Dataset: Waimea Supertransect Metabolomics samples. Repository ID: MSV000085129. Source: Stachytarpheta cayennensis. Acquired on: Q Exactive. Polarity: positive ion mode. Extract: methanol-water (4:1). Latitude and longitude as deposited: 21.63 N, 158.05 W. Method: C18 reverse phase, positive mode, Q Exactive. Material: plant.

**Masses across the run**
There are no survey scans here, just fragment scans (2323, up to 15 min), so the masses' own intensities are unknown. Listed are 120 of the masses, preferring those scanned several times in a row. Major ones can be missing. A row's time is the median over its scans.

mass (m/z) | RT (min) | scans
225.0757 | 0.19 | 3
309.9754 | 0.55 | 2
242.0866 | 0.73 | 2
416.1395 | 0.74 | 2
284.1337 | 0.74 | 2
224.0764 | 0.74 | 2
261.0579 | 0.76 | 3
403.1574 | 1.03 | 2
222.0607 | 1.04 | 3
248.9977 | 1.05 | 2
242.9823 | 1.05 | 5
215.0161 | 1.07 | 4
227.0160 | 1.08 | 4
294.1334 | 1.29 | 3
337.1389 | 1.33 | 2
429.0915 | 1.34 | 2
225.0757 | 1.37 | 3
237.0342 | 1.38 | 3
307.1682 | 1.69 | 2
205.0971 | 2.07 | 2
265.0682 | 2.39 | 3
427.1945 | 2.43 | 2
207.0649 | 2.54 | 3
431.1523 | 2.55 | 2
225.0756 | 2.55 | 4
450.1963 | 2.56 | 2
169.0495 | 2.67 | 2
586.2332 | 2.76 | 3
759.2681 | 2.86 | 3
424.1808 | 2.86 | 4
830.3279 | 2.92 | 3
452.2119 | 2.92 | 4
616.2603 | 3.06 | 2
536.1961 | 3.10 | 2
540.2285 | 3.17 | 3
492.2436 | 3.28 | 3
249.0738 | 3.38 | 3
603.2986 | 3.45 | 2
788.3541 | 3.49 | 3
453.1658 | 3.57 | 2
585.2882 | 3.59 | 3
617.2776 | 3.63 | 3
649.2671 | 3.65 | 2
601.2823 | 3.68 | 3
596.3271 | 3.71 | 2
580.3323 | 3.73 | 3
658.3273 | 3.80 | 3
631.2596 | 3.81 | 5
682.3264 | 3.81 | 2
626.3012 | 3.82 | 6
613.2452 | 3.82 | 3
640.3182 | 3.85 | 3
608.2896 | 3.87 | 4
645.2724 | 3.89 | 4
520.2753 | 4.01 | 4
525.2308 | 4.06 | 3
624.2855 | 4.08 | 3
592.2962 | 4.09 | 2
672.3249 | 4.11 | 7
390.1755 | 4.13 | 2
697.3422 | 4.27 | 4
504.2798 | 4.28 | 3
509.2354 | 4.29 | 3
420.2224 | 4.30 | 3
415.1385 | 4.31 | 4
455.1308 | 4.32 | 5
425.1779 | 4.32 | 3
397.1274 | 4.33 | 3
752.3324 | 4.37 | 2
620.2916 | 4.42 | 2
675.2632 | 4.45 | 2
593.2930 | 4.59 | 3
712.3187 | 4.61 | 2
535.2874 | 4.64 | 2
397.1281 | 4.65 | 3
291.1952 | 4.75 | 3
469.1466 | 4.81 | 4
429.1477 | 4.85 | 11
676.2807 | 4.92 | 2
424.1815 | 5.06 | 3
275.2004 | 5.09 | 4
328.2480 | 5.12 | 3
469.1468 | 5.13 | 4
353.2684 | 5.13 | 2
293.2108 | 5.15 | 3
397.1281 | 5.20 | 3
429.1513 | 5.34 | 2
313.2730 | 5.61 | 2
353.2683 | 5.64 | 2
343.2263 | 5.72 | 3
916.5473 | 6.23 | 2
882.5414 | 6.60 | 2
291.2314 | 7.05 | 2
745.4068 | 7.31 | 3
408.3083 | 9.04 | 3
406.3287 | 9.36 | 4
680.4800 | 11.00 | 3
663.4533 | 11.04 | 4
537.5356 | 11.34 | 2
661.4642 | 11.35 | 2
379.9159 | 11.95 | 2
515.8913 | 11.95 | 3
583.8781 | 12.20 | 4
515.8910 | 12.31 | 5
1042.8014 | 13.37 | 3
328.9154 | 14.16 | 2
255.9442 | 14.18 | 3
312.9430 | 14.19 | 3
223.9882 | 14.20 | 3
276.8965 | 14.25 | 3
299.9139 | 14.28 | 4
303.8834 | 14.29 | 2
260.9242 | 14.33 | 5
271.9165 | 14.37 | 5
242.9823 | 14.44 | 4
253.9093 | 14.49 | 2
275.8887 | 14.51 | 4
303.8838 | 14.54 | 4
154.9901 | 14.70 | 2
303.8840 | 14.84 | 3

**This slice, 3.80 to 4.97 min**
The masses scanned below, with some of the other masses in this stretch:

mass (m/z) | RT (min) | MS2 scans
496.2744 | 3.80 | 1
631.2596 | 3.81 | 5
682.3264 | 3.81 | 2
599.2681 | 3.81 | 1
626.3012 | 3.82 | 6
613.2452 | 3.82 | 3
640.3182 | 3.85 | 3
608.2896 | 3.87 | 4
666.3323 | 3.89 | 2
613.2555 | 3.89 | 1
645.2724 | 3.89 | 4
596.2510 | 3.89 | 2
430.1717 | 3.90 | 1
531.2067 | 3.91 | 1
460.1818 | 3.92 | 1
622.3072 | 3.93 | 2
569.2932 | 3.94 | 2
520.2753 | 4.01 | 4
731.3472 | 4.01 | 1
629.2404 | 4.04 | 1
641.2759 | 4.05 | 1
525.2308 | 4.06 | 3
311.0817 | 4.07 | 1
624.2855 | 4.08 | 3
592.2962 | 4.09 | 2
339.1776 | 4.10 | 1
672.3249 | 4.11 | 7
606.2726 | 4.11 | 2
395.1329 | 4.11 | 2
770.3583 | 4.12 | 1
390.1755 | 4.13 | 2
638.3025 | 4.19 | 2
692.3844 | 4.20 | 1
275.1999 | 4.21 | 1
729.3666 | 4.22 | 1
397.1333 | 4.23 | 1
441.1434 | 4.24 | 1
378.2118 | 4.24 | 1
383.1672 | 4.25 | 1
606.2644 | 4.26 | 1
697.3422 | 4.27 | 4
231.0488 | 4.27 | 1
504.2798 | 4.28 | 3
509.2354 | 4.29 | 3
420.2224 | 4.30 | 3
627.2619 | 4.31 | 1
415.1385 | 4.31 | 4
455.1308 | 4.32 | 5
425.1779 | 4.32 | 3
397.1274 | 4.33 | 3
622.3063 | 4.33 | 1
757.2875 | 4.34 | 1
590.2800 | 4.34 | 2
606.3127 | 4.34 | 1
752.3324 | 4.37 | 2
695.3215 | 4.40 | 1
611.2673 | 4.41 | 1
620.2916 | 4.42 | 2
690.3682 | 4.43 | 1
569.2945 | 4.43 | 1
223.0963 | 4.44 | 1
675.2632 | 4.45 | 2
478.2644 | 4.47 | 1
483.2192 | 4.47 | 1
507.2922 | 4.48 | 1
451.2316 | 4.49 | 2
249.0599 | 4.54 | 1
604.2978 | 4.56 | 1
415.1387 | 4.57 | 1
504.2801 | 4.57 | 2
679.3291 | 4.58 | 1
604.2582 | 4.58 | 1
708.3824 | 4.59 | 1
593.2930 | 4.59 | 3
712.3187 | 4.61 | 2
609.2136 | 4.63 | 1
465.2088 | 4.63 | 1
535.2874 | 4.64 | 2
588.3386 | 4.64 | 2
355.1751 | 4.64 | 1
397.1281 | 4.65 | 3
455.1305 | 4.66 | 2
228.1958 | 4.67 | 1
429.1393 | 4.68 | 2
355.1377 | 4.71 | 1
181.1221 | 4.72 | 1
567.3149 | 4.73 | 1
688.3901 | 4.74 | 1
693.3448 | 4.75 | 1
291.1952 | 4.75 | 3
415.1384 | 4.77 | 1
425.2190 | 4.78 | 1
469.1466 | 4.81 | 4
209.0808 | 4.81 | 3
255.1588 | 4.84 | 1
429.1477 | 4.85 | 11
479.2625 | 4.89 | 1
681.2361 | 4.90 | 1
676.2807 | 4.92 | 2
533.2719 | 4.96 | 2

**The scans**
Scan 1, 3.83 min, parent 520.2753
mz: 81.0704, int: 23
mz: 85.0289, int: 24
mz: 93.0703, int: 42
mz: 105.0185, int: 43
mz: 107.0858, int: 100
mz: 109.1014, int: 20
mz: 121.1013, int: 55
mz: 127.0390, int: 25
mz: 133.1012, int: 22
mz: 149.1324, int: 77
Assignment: Likely formula C24H38O11 ([M+NH4]+, ion C24H42NO11+).
Annotated peaks:
  149.1324 C11H17+
  133.1012 C10H13+
  127.0390 C6H7O3+
  121.1013 C9H13+
  109.1014 C8H13+
  107.0858 C8H11+
  105.0185 C3H5O4+
  93.0703 C7H9+
  85.0289 C4H5O2+
  81.0704 C6H9+

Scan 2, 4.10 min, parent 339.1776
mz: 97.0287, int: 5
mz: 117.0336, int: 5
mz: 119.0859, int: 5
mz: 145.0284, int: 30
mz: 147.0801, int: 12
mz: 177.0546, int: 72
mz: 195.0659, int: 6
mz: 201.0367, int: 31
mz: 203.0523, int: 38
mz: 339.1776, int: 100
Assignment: By mass alone: 147.0801 C10H11O+, 119.0859 C9H11+, 97.0287 C5H5O2+. Formula candidates: C16H28NaO6+, score 0.09. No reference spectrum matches. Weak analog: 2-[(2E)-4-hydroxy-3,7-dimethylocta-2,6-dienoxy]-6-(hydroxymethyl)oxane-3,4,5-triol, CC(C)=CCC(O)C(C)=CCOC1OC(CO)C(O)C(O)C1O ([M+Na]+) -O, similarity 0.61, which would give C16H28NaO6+.

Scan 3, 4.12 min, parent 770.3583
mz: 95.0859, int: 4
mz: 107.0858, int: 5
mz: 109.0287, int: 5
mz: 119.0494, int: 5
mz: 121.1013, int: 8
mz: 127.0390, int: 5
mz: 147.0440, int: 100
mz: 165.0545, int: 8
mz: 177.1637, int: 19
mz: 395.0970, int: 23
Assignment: Likely formula C37H52O16 ([M+NH4]+, ion C37H56NO16+).
Annotated peaks:
  395.0970 C18H19O10+
  177.1637 C13H21+
  165.0545 C9H9O3+
  147.0440 C9H7O2+
  127.0390 C6H7O3+
  121.1013 C9H13+
  119.0494 C8H7O+
  109.0287 C6H5O2+
  107.0858 C8H11+
  95.0859 C7H11+

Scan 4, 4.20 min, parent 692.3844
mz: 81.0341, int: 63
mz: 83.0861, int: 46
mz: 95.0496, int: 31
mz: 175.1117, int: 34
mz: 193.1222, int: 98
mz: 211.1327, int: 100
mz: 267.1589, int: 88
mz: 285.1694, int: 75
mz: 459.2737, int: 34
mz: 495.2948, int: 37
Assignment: Probably MGDG 24:4;O4, C33H54O14, as [M+NH4]+.
Annotated peaks:
  495.2948 C27H43O8+ (loss of C6H15NO6)
  285.1694 C15H25O5+
  267.1589 C15H23O4+
  211.1327 C12H19O3+
  193.1222 C12H17O2+
  175.1117 C12H15O+
  95.0496 C6H7O+
  83.0861 C6H11+
  81.0341 C5H5O+

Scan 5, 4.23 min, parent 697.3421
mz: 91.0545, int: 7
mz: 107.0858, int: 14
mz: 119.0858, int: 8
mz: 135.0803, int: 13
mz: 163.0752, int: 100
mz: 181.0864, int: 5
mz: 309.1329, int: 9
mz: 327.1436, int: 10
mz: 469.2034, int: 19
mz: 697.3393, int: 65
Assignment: Comes out with scan 4, and the two masses fit one molecule, C33H54O14, as [M+NH4]+ there and [M+Na]+ here. A weak lead: MGDG 24:4;O4, C33H54O14, [M+Na]+. This ion alone may not settle the call.
Annotated peaks:
  697.3393 C33H54NaO14+ precursor
  327.1436 C16H23O7+
  309.1329 C16H21O6+
  181.0864 C10H13O3+
  163.0752 C10H11O2+
  135.0803 C9H11O+
  119.0858 C9H11+
  107.0858 C8H11+
  91.0545 C7H7+

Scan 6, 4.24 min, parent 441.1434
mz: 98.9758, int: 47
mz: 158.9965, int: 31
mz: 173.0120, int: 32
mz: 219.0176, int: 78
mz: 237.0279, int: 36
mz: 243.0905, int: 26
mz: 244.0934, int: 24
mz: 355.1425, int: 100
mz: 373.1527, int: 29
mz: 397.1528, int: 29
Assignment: Precursor loses C3H2O3 to 355.1425. No formula scored well. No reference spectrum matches.

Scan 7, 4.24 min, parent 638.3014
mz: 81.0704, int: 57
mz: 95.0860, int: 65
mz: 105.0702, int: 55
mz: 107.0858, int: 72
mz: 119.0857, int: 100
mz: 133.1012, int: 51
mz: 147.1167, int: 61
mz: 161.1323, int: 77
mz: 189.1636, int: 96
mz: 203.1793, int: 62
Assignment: Likely formula C28H44O15 ([M+NH4]+, ion C28H48NO15+).
Annotated peaks:
  203.1793 C15H23+
  189.1636 C14H21+
  161.1323 C12H17+
  147.1167 C11H15+
  133.1012 C10H13+
  119.0857 C9H11+
  107.0858 C8H11+
  105.0702 C8H9+
  95.0860 C7H11+
  81.0704 C6H9+

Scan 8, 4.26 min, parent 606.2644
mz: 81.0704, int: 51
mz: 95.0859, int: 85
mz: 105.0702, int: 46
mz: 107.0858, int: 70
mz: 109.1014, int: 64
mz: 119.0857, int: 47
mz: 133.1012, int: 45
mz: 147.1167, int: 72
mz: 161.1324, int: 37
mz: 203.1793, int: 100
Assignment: By mass alone: 161.1324 C12H17+, 147.1167 C11H15+, 133.1012 C10H13+, 119.0857 C9H11+, 109.1014 C8H13+, 107.0858 C8H11+, 105.0702 C8H9+, 95.0859 C7H11+, 81.0704 C6H9+. No formula scored well. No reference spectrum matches.

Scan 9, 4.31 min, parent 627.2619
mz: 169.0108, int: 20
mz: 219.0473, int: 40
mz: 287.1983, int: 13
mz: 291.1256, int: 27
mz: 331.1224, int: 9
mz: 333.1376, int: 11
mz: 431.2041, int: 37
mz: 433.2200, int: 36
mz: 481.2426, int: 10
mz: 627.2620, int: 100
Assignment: Ion formula probably C28H44NaO14+. This scan alone may not settle the call.
Annotated peaks:
  627.2620 C28H44NaO14+ precursor
  433.2200 C22H34NaO7+ (loss of C6H10O7)
  431.2041 C22H32NaO7+ (loss of C6H12O7)
  287.1983 C17H28NaO2+
  219.0473 C6H12NaO7+
  169.0108 C5H6NaO5+

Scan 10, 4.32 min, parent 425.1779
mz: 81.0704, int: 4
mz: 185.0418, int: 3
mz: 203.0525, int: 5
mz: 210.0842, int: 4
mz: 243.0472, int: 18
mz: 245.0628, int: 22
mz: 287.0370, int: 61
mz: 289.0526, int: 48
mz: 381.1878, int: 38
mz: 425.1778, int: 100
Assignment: [M+Na]+ of C19H30O9; a weak lead is C=CC(C)(CCC=C(C)C)OC1OC(COC(=O)CC(=O)O)C(O)C(O)C1O or something close to it.
Annotated peaks:
  425.1778 C19H30NaO9+ precursor
  381.1878 C18H30NaO7+ (loss of CO2)
  289.0526 C9H14NaO9+ (loss of C10H16)
  287.0370 C9H12NaO9+ (loss of C10H18)
  245.0628 C8H14NaO7+ (loss of C11H16O2)
  243.0472 C8H12NaO7+ (loss of C11H18O2)
  203.0525 C6H12NaO6+
  185.0418 C6H10NaO5+
  81.0704 C6H9+
Structure candidates for C19H30O9 [M+Na]+, most likely first:
  C=CC(C)(CCC=C(C)C)OC1OC(COC(=O)CC(=O)O)C(O)C(O)C1O 40%
  CC(C)=CCCC(C)=CCOC1OC(COC(=O)CC(=O)O)C(O)C(O)C1O 19%
  something else 41%

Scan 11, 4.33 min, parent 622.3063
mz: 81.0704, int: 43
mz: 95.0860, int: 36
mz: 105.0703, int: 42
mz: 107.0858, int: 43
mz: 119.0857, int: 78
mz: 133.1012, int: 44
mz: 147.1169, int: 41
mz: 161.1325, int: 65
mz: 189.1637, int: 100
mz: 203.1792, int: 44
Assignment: Ion formula probably C28H48NO14+.
Annotated peaks:
  203.1792 C15H23+
  189.1637 C14H21+
  161.1325 C12H17+
  147.1169 C11H15+
  133.1012 C10H13+
  119.0857 C9H11+
  107.0858 C8H11+
  105.0703 C8H9+
  95.0860 C7H11+
  81.0704 C6H9+

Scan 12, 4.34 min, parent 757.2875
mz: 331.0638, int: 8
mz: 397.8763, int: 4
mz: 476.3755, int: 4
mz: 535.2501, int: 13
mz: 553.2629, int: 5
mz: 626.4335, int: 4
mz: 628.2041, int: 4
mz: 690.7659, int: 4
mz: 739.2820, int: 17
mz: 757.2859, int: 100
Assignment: Ion formula probably C33H50NaO18+. This scan alone may not settle the call.

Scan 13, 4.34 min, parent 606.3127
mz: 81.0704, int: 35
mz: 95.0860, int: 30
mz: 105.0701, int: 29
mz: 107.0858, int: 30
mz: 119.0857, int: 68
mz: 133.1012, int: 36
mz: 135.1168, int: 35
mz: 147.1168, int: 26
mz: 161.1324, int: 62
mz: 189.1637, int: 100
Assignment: Ion formula probably C28H48NO13+.
Annotated peaks:
  189.1637 C14H21+
  161.1324 C12H17+
  147.1168 C11H15+
  135.1168 C10H15+
  133.1012 C10H13+
  119.0857 C9H11+
  107.0858 C8H11+
  105.0701 C8H9+
  95.0860 C7H11+
  81.0704 C6H9+

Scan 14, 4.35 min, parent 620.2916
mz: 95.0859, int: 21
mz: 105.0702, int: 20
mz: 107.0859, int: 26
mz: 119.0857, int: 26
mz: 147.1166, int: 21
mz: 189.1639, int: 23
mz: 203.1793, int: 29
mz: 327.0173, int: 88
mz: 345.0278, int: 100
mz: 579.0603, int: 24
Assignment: Likely formula C28H42O14 ([M+NH4]+, ion C28H46NO14+). This scan alone may not settle the call.
Annotated peaks:
  203.1793 C15H23+
  189.1639 C14H21+
  147.1166 C11H15+
  119.0857 C9H11+
  107.0859 C8H11+
  105.0702 C8H9+
  95.0859 C7H11+

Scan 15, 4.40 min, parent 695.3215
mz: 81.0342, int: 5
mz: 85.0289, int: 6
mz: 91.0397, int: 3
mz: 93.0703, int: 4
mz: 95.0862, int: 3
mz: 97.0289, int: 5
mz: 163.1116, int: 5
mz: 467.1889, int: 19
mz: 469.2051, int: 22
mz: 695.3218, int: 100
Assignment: Ion formula probably C33H52NaO14+.
Annotated peaks:
  695.3218 C33H52NaO14+ precursor
  469.2051 C21H34NaO10+
  467.1889 C21H32NaO10+
  163.1116 C11H15O+
  97.0289 C5H5O2+
  95.0862 C7H11+
  93.0703 C7H9+
  91.0397 C3H7O3+
  85.0289 C4H5O2+
  81.0342 C5H5O+

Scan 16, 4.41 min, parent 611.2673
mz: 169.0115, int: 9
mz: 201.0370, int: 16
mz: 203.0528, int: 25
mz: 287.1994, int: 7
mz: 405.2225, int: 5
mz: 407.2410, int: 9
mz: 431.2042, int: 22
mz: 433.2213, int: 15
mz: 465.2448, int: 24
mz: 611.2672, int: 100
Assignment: Likely formula C28H44O13 ([M+Na]+, ion C28H44NaO13+).
Annotated peaks:
  611.2672 C28H44NaO13+ precursor
  431.2042 C22H32NaO7+ (loss of C6H12O6)
  407.2410 C21H36NaO6+
  287.1994 C17H28NaO2+
  203.0528 C6H12NaO6+
  201.0370 C6H10NaO6+
  169.0115 C5H6NaO5+

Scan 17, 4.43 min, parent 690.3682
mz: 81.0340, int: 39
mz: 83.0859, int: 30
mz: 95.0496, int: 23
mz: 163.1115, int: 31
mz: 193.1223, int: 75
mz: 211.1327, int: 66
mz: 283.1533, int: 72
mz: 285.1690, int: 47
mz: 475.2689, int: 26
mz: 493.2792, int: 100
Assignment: A weak lead: MGDG 24:5;O4, C33H52O14, [M+NH4]+.
Annotated peaks:
  493.2792 C27H41O8+ (loss of C6H15NO6)
  285.1690 C15H25O5+
  283.1533 C15H23O5+
  211.1327 C12H19O3+
  193.1223 C12H17O2+
  163.1115 C11H15O+
  95.0496 C6H7O+
  83.0859 C6H11+
  81.0340 C5H5O+

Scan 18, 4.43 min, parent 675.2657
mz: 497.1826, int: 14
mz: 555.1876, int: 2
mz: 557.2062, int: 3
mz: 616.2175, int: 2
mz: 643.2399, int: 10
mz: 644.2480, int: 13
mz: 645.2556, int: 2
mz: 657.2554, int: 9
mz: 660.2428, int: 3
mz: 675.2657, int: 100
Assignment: Ion formula probably C35H39N4O10+. Class: Tetrapyrroles and derivatives. This scan alone may not settle the call.
Annotated peaks:
  675.2657 C35H39N4O10+ precursor
  660.2428 C34H36N4O10+•
  657.2554 C35H37N4O9+ (loss of H2O)
  645.2556 C34H37N4O9+ (loss of CH2O)
  644.2480 C34H36N4O9+•
  643.2399 C34H35N4O9+ (loss of CH4O)
  616.2175 C34H34NO10+ (loss of CH5N3)
  557.2062 C32H31NO8+•
  555.1876 C30H27N4O7+ (loss of C5H12O3)
  497.1826 C28H25N4O5+ (loss of C7H14O5)

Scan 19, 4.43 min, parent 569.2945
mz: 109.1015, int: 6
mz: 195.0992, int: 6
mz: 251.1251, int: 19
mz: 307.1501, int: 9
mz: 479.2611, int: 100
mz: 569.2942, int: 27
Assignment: Ion formula probably C27H46NaO11+. This ion alone may not settle the call.
Annotated peaks:
  569.2942 C27H46NaO11+ precursor
  479.2611 C24H40NaO8+ (loss of C3H6O3)
  251.1251 C12H20NaO4+
  195.0992 C9H16NaO3+
  109.1015 C8H13+

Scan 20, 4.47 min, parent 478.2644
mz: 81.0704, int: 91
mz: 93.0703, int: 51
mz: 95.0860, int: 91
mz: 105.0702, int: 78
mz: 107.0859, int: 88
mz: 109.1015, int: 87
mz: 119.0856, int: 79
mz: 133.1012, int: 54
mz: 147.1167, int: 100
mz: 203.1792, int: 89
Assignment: Ion formula probably C22H40NO10+.
Annotated peaks:
  203.1792 C15H23+
  147.1167 C11H15+
  133.1012 C10H13+
  119.0856 C9H11+
  109.1015 C8H13+
  107.0859 C8H11+
  105.0702 C8H9+
  95.0860 C7H11+
  93.0703 C7H9+
  81.0704 C6H9+

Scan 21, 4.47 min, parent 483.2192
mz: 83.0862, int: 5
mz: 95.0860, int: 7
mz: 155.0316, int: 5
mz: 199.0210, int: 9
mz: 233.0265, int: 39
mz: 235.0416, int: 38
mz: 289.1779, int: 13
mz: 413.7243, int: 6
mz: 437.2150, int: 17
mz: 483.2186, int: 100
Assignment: Ion formula probably C22H36NaO10+. This ion alone may not settle the call.
Annotated peaks:
  483.2186 C22H36NaO10+ precursor
  437.2150 C21H34NaO8+ (loss of CH2O2)
  289.1779 C16H26NaO3+ (loss of C6H10O7)
  233.0265 C6H10NaO8+
  199.0210 C6H8NaO6+
  155.0316 C5H8NaO4+
  95.0860 C7H11+
  83.0862 C6H11+

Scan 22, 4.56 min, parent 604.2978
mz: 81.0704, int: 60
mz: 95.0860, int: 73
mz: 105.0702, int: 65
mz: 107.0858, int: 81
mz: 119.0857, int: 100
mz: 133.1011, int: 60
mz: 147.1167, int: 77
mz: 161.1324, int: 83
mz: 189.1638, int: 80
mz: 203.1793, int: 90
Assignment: Ion formula probably C28H46NO13+. This ion alone may not settle the call.
Annotated peaks:
  203.1793 C15H23+
  189.1638 C14H21+
  161.1324 C12H17+
  147.1167 C11H15+
  133.1011 C10H13+
  119.0857 C9H11+
  107.0858 C8H11+
  105.0702 C8H9+
  95.0860 C7H11+
  81.0704 C6H9+

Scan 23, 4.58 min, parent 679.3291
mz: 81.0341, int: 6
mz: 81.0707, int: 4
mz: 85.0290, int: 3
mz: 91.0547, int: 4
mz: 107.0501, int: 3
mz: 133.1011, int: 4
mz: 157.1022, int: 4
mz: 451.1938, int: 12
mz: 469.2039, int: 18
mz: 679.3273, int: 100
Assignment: Ion formula probably C33H52NaO13+.
Annotated peaks:
  679.3273 C33H52NaO13+ precursor
  469.2039 C21H34NaO10+
  451.1938 C21H32NaO9+
  157.1022 C12H13+
  133.1011 C10H13+
  107.0501 C7H7O+
  91.0547 C7H7+
  85.0290 C4H5O2+
  81.0707 C6H9+
  81.0341 C5H5O+

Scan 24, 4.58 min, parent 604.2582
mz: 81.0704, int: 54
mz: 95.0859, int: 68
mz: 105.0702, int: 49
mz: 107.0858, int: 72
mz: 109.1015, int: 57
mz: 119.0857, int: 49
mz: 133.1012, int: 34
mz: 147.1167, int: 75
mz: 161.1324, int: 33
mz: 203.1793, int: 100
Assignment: Likely formula C27H38O14 ([M+NH4]+, ion C27H42NO14+).
Annotated peaks:
  203.1793 C15H23+
  161.1324 C12H17+
  147.1167 C11H15+
  133.1012 C10H13+
  119.0857 C9H11+
  109.1015 C8H13+
  107.0858 C8H11+
  105.0702 C8H9+
  95.0859 C7H11+
  81.0704 C6H9+

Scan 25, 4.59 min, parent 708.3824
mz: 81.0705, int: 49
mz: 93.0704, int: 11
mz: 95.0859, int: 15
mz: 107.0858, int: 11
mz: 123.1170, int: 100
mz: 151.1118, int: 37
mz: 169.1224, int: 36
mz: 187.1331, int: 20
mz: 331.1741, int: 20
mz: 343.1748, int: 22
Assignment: By mass alone: 169.1224 C10H17O2+, 151.1118 C10H15O+, 123.1170 C9H15+, 107.0858 C8H11+, 95.0859 C7H11+, 93.0704 C7H9+. No formula scored well. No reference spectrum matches.

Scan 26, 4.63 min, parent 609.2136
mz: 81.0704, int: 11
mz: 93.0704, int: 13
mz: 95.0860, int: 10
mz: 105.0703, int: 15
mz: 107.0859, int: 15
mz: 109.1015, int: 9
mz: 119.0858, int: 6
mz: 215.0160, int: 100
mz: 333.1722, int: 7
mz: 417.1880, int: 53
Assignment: Elutes with scan 24, and together they fit one molecule, C27H38O14, as [M+NH4]+ there and [M+Na]+ here. So this ion is probably C27H38NaO14+.
Annotated peaks:
  417.1880 C21H30NaO7+ (loss of C6H8O7)
  215.0160 C6H8NaO7+
  119.0858 C9H11+
  109.1015 C8H13+
  107.0859 C8H11+
  105.0703 C8H9+
  95.0860 C7H11+
  93.0704 C7H9+
  81.0704 C6H9+

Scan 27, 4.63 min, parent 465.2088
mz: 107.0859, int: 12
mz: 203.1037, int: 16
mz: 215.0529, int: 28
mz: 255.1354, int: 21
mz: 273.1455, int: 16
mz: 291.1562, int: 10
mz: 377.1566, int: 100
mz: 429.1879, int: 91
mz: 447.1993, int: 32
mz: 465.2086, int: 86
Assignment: Likely formula C22H34O9 ([M+Na]+, ion C22H34NaO9+).
Annotated peaks:
  465.2086 C22H34NaO9+ precursor
  447.1993 C22H32NaO8+ (loss of H2O)
  377.1566 C18H26NaO7+ (loss of C4H8O2)
  291.1562 C15H24NaO4+ (loss of C7H10O5)
  273.1455 C15H22NaO3+ (loss of C7H12O6)
  255.1354 C15H20NaO2+
  215.0529 C7H12NaO6+
  203.1037 C11H16NaO2+
  107.0859 C8H11+

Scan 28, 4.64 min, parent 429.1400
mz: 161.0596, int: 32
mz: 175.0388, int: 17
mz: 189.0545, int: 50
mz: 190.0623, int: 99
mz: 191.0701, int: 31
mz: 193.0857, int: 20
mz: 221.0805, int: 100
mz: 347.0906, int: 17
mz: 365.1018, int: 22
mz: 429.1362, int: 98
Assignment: Formula candidates: C20H21N4O7+, score 0.51. Top candidate: [M+H]+ of C20H20N4O7. If C20H21N4O7+: assigned ions: 221.0805 C12H13O4+, 193.0857 C11H13O3+, 191.0701 C11H11O3+, 189.0545 C11H9O3+, 175.0388 C10H7O3+, 161.0596 C10H9O2+. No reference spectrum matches.

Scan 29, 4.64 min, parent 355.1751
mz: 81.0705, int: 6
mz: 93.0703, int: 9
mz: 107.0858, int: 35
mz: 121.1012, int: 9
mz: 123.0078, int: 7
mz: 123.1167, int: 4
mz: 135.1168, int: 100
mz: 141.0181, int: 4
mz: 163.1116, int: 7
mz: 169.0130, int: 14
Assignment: Formula candidates: C18H27O7+, score 0.83. Top candidate: [M+H]+ of C18H26O7. If C18H27O7+: peaks explained: 169.0130 C7H5O5+, 163.1116 C11H15O+, 135.1168 C10H15+, 121.1012 C9H13+, 107.0858 C8H11+, 93.0703 C7H9+, 81.0705 C6H9+. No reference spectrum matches.

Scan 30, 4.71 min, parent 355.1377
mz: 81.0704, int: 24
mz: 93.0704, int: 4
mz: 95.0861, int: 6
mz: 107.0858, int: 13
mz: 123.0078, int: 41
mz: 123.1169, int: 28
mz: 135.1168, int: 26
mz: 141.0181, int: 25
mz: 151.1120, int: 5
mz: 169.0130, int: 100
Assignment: By mass alone: 141.0181 C6H5O4+, 135.1168 C10H15+, 123.1169 C9H15+, 107.0858 C8H11+, 95.0861 C7H11+. Formula candidates: C17H23O8+, score 0.27. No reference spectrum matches.

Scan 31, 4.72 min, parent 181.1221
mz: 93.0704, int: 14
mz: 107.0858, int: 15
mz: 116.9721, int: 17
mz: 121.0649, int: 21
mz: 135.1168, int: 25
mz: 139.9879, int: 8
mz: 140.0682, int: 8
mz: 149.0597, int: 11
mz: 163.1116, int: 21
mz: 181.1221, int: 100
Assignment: [M+H]+ of C11H16O2, probably Dihydroactinidiolide, CC1(C)CCCC2(C)OC(=O)C=C12.
Annotated peaks:
  181.1221 C11H17O2+ precursor
  163.1116 C11H15O+ (loss of H2O)
  135.1168 C10H15+ (loss of CH2O2)
  121.0649 C8H9O+ (loss of C3H8O)
  107.0858 C8H11+ (loss of C3H6O2)
  93.0704 C7H9+ (loss of C4H8O2)
Structure candidates for C11H16O2 [M+H]+, most likely first:
  Dihydroactinidiolide, CC1(C)CCCC2(C)OC(=O)C=C12 88%
  something else 12%

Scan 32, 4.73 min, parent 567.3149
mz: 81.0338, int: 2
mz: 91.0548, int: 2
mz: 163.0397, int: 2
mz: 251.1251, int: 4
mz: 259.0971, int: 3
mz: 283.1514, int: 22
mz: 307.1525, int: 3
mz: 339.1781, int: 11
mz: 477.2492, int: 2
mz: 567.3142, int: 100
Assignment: Likely formula C28H48O10 ([M+Na]+, ion C28H48NaO10+). This scan alone may not settle the call.
Annotated peaks:
  567.3142 C28H48NaO10+ precursor
  339.1781 C16H28NaO6+
  307.1525 C15H24NaO5+
  283.1514 C13H24NaO5+
  259.0971 C15H15O4+
  251.1251 C12H20NaO4+
  163.0397 C9H7O3+
  91.0548 C7H7+
  81.0338 C5H5O+

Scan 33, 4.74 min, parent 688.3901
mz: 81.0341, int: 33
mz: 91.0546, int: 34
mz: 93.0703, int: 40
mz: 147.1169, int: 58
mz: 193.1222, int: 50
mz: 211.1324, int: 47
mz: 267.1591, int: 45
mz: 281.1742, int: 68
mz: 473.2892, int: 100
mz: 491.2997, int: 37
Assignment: Likely formula C34H54O13 ([M+NH4]+, ion C34H58NO13+).
Annotated peaks:
  491.2997 C28H43O7+ (loss of C6H15NO6)
  281.1742 C16H25O4+
  267.1591 C15H23O4+
  211.1324 C12H19O3+
  193.1222 C12H17O2+
  147.1169 C11H15+
  93.0703 C7H9+
  91.0546 C7H7+
  81.0341 C5H5O+

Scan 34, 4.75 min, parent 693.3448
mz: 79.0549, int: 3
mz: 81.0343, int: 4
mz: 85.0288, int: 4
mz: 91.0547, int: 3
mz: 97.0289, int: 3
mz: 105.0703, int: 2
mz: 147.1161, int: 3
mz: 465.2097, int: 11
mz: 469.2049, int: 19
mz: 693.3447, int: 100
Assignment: Comes out with scan 33, and together they fit one molecule, C34H54O13, as [M+NH4]+ there and [M+Na]+ here. So this ion is probably C34H54NaO13+.
Annotated peaks:
  693.3447 C34H54NaO13+ precursor
  469.2049 C21H34NaO10+
  465.2097 C22H34NaO9+
  147.1161 C11H15+
  105.0703 C8H9+
  97.0289 C5H5O2+
  91.0547 C7H7+
  85.0288 C4H5O2+
  81.0343 C5H5O+
  79.0549 C6H7+

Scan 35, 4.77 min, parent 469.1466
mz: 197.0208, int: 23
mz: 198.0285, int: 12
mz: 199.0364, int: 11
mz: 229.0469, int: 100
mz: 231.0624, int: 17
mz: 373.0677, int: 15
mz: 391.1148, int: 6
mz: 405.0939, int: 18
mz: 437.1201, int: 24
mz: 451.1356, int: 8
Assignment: Ion formula probably C23H26NaO9+. May be an in-source fragment.
Annotated peaks:
  451.1356 C23H24NaO8+ (loss of H2O)
  437.1201 C22H22NaO8+ (loss of CH4O)
  391.1148 C21H20NaO6+ (loss of C2H6O3)
  231.0624 C11H12NaO4+
  229.0469 C11H10NaO4+
  199.0364 C10H8NaO3+
  198.0285 C10H7NaO3+•
  197.0208 C10H6NaO3+

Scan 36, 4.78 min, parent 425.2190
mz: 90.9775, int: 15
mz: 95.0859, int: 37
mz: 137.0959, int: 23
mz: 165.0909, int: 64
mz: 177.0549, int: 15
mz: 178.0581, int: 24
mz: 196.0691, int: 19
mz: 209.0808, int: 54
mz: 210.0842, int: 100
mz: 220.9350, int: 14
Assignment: By mass alone: 137.0959 C9H13O+, 95.0859 C7H11+. No formula scored well. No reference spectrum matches.

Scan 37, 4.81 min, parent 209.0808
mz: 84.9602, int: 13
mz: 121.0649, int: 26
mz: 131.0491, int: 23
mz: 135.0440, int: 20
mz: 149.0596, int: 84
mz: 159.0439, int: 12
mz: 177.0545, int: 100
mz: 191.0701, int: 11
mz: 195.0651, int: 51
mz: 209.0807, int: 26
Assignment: Composition C11H13O4+; not identified further.
Annotated peaks:
  209.0807 C11H13O4+ precursor
  195.0651 C10H11O4+ (loss of CH2)
  191.0701 C11H11O3+ (loss of H2O)
  177.0545 C10H9O3+ (loss of CH4O)
  159.0439 C10H7O2+
  149.0596 C9H9O2+ (loss of C2H4O2)
  135.0440 C8H7O2+ (loss of C3H6O2)
  131.0491 C9H7O+ (loss of C2H6O3)
  121.0649 C8H9O+ (loss of C3H4O3)

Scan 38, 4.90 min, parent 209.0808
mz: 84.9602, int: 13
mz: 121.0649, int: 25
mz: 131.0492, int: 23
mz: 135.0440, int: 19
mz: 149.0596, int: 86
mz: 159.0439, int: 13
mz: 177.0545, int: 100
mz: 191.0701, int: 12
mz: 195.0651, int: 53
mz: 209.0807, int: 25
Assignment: Composition C11H13O4+; not identified further.
Annotated peaks:
  209.0807 C11H13O4+ precursor
  195.0651 C10H11O4+ (loss of CH2)
  191.0701 C11H11O3+ (loss of H2O)
  177.0545 C10H9O3+ (loss of CH4O)
  159.0439 C10H7O2+
  149.0596 C9H9O2+ (loss of C2H4O2)
  135.0440 C8H7O2+ (loss of C3H6O2)
  131.0492 C9H7O+ (loss of C2H6O3)
  121.0649 C8H9O+ (loss of C3H4O3)

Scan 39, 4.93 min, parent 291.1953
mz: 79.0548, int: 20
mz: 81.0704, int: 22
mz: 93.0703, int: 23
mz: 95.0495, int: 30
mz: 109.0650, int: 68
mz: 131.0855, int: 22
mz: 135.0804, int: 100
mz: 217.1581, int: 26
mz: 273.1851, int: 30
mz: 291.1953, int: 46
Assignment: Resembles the [M+H]+ spectrum of 8-[3-oxo-2-[(E)-pent-2-enyl]cyclopenten-1-yl]octanoic acid (CCC=CCC1=C(CCCCCCCC(=O)O)CCC1=O, m/z 293.2111); the precursor differs by -H2. Ion C18H27O3+, neutral C18H26O3. Treat the relationship as a lead only.
Annotated peaks:
  291.1953 C18H27O3+ precursor
  273.1851 C18H25O2+ (loss of H2O)
  135.0804 C9H11O+ (loss of C9H16O2)
  131.0855 C10H11+ (loss of C8H16O3)
  109.0650 C7H9O+ (loss of C11H18O2)
  95.0495 C6H7O+ (loss of C12H20O2)
  93.0703 C7H9+ (loss of C11H18O3)
  81.0704 C6H9+
  79.0548 C6H7+

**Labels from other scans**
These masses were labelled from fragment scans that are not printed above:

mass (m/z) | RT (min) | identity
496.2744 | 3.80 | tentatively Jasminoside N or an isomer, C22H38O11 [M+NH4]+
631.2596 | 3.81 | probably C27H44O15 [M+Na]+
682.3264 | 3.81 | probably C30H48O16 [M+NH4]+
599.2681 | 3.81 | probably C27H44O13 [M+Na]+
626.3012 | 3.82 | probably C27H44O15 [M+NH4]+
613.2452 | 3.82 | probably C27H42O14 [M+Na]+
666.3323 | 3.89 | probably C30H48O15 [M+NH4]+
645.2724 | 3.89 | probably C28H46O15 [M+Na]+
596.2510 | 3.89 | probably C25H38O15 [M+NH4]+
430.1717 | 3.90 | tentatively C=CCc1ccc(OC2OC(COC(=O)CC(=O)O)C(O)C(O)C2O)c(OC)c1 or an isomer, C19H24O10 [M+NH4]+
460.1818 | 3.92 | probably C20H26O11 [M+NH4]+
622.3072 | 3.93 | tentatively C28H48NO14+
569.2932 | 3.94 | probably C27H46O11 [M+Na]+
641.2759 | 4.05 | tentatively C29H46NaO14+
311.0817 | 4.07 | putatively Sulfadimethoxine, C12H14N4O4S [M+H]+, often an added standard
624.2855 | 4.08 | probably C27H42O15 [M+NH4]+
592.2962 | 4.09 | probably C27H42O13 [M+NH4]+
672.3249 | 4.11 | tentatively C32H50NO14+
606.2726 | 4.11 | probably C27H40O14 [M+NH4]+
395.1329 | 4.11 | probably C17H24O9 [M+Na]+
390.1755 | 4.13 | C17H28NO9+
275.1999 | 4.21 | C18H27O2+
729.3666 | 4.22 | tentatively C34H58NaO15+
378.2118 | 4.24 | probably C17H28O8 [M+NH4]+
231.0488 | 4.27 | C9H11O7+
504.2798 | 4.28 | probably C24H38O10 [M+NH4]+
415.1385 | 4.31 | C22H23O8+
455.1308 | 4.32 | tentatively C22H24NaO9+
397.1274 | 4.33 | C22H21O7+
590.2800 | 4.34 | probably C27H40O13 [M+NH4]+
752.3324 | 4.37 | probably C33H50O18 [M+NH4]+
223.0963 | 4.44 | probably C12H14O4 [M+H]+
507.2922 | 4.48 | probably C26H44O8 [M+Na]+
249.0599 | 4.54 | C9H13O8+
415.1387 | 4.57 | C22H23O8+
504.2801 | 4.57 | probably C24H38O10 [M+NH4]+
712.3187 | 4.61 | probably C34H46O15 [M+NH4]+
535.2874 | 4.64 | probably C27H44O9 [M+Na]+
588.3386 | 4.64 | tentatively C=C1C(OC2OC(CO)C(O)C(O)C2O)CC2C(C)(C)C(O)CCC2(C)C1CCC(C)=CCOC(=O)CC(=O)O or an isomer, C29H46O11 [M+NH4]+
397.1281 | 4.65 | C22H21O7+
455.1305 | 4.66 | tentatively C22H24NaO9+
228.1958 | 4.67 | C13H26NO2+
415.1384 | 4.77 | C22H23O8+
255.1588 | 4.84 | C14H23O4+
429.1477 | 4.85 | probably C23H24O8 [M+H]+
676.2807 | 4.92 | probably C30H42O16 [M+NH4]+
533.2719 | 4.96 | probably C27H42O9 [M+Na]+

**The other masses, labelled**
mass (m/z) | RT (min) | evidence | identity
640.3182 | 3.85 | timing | probably [M+NH4]+ of the molecule that gives 645.2724 (C28H46O15)
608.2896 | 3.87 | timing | probably [M+NH4]+ of the molecule that gives 613.2452 (C27H42O14)
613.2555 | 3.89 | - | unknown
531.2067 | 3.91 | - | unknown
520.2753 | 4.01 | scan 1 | probably C24H38O11 [M+NH4]+
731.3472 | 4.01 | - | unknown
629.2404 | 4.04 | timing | probably [M+Na]+ of the molecule that gives 624.2855 (C27H42O15)
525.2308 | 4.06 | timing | probably [M+Na]+ of the molecule that gives 520.2753 (C24H38O11)
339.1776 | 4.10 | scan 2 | unknown
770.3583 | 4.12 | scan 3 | probably C37H52O16 [M+NH4]+
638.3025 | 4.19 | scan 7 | probably C28H44O15 [M+NH4]+
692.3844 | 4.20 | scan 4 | likely MGDG 24:4;O4, C33H54O14 [M+NH4]+
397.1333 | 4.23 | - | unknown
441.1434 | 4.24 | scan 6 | unknown
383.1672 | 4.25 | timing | probably [M+Na]+ of the molecule that gives 378.2118 (C17H28O8)
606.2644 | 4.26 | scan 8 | unknown
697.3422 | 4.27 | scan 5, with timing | probably [M+Na]+ of the molecule that gives 692.3844 (likely MGDG 24:4;O4)
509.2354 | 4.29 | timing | probably [M+Na]+ of the molecule that gives 504.2798 (C24H38O10)
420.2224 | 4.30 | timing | probably [M+NH4]+ of the molecule that gives 425.1779 (C19H30O9)
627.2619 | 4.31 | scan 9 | tentatively C28H44NaO14+
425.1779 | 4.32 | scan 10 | tentatively C=CC(C)(CCC=C(C)C)OC1OC(COC(=O)CC(=O)O)C(O)C(O)C1O or an isomer, C19H30O9 [M+Na]+
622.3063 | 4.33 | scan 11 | tentatively C28H48NO14+
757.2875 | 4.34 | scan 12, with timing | probably [M+Na]+ of the molecule that gives 752.3324 (C33H50O18)
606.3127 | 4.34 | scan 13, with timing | probably [M+NH4]+ of the molecule that gives 611.2673 (C28H44O13)
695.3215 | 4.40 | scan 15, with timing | probably [M+Na]+ of the molecule that gives 690.3682 (tentatively MGDG 24:5;O4)
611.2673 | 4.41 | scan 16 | probably C28H44O13 [M+Na]+
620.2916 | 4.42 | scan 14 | probably C28H42O14 [M+NH4]+
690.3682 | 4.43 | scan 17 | tentatively MGDG 24:5;O4, C33H52O14 [M+NH4]+
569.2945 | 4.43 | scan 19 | tentatively C27H46NaO11+
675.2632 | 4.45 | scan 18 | tentatively C35H39N4O10+
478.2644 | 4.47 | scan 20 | tentatively C22H40NO10+
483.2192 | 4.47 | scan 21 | tentatively C22H36NaO10+
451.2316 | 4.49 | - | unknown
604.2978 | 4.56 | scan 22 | tentatively C28H46NO13+
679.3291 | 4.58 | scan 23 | tentatively C33H52NaO13+
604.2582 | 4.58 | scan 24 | probably C27H38O14 [M+NH4]+
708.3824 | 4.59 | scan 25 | unknown
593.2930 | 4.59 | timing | probably [M+Na]+ of the molecule that gives 588.3386 (C29H46O11)
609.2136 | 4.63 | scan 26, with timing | probably [M+Na]+ of the molecule that gives 604.2582 (C27H38O14)
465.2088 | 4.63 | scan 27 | probably C22H34O9 [M+Na]+
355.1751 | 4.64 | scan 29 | unknown
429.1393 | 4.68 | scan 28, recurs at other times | unknown (perhaps background, or a peak's tail)
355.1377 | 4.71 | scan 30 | unknown
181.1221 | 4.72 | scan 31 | likely Dihydroactinidiolide, C11H16O2 [M+H]+
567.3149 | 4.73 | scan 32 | probably C28H48O10 [M+Na]+
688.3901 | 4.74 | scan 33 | probably C34H54O13 [M+NH4]+
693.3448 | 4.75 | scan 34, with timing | probably [M+Na]+ of the molecule that gives 688.3901 (C34H54O13)
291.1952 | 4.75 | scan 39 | probably C18H26O3 [M+H]+
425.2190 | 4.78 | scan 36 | unknown
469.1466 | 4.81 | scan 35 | tentatively C23H26NaO9+
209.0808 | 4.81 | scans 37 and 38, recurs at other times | C11H13O4+ (perhaps background, or a peak's tail)
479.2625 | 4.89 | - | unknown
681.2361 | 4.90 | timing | probably [M+Na]+ of the molecule that gives 676.2807 (C30H42O16)

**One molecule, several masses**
- At 3.82 min, 2 masses probably come from one molecule, C27H42O14: 613.2452 [M+Na]+ and 608.2896 [M+NH4]+.
- At 3.89 min, 2 masses probably come from one molecule, C28H46O15: 645.2724 [M+Na]+ and 640.3182 [M+NH4]+.
- At 4.01 min, 2 masses probably come from one molecule, C24H38O11: 520.2753 [M+NH4]+ and 525.2308 [M+Na]+.
- At 4.08 min, 2 masses probably come from one molecule, C27H42O15: 624.2855 [M+NH4]+ and 629.2404 [M+Na]+.
- At 4.20 min, 2 masses probably come from one molecule, likely MGDG 24:4;O4 (C33H54O14): 692.3844 [M+NH4]+ and 697.3422 [M+Na]+.
- At 4.24 min, 2 masses probably come from one molecule, C17H28O8: 378.2118 [M+NH4]+ and 383.1672 [M+Na]+.
- At 4.28 min, 2 masses probably come from one molecule, C24H38O10: 504.2798 [M+NH4]+ and 509.2354 [M+Na]+.
- At 4.32 min, 2 masses probably come from one molecule, tentatively C=CC(C)(CCC=C(C)C)OC1OC(COC(=O)CC(=O)O)C(O)C(O)C1O or an isomer (C19H30O9): 425.1779 [M+Na]+ and 420.2224 [M+NH4]+.
- At 4.37 min, 2 masses probably come from one molecule, C33H50O18: 752.3324 [M+NH4]+ and 757.2875 [M+Na]+.
- At 4.41 min, 2 masses probably come from one molecule, C28H44O13: 611.2673 [M+Na]+ and 606.3127 [M+NH4]+.
- At 4.43 min, 2 masses probably come from one molecule, tentatively MGDG 24:5;O4 (C33H52O14): 690.3682 [M+NH4]+ and 695.3215 [M+Na]+.
- At 4.58 min, 2 masses probably come from one molecule, C27H38O14: 604.2582 [M+NH4]+ and 609.2136 [M+Na]+.
- At 4.64 min, 2 masses probably come from one molecule, tentatively C=C1C(OC2OC(CO)C(O)C(O)C2O)CC2C(C)(C)C(O)CCC2(C)C1CCC(C)=CCOC(=O)CC(=O)O or an isomer (C29H46O11): 588.3386 [M+NH4]+ and 593.2930 [M+Na]+.
- At 4.74 min, 2 masses probably come from one molecule, C34H54O13: 688.3901 [M+NH4]+ and 693.3448 [M+Na]+.
- At 4.92 min, 2 masses probably come from one molecule, C30H42O16: 676.2807 [M+NH4]+ and 681.2361 [M+Na]+.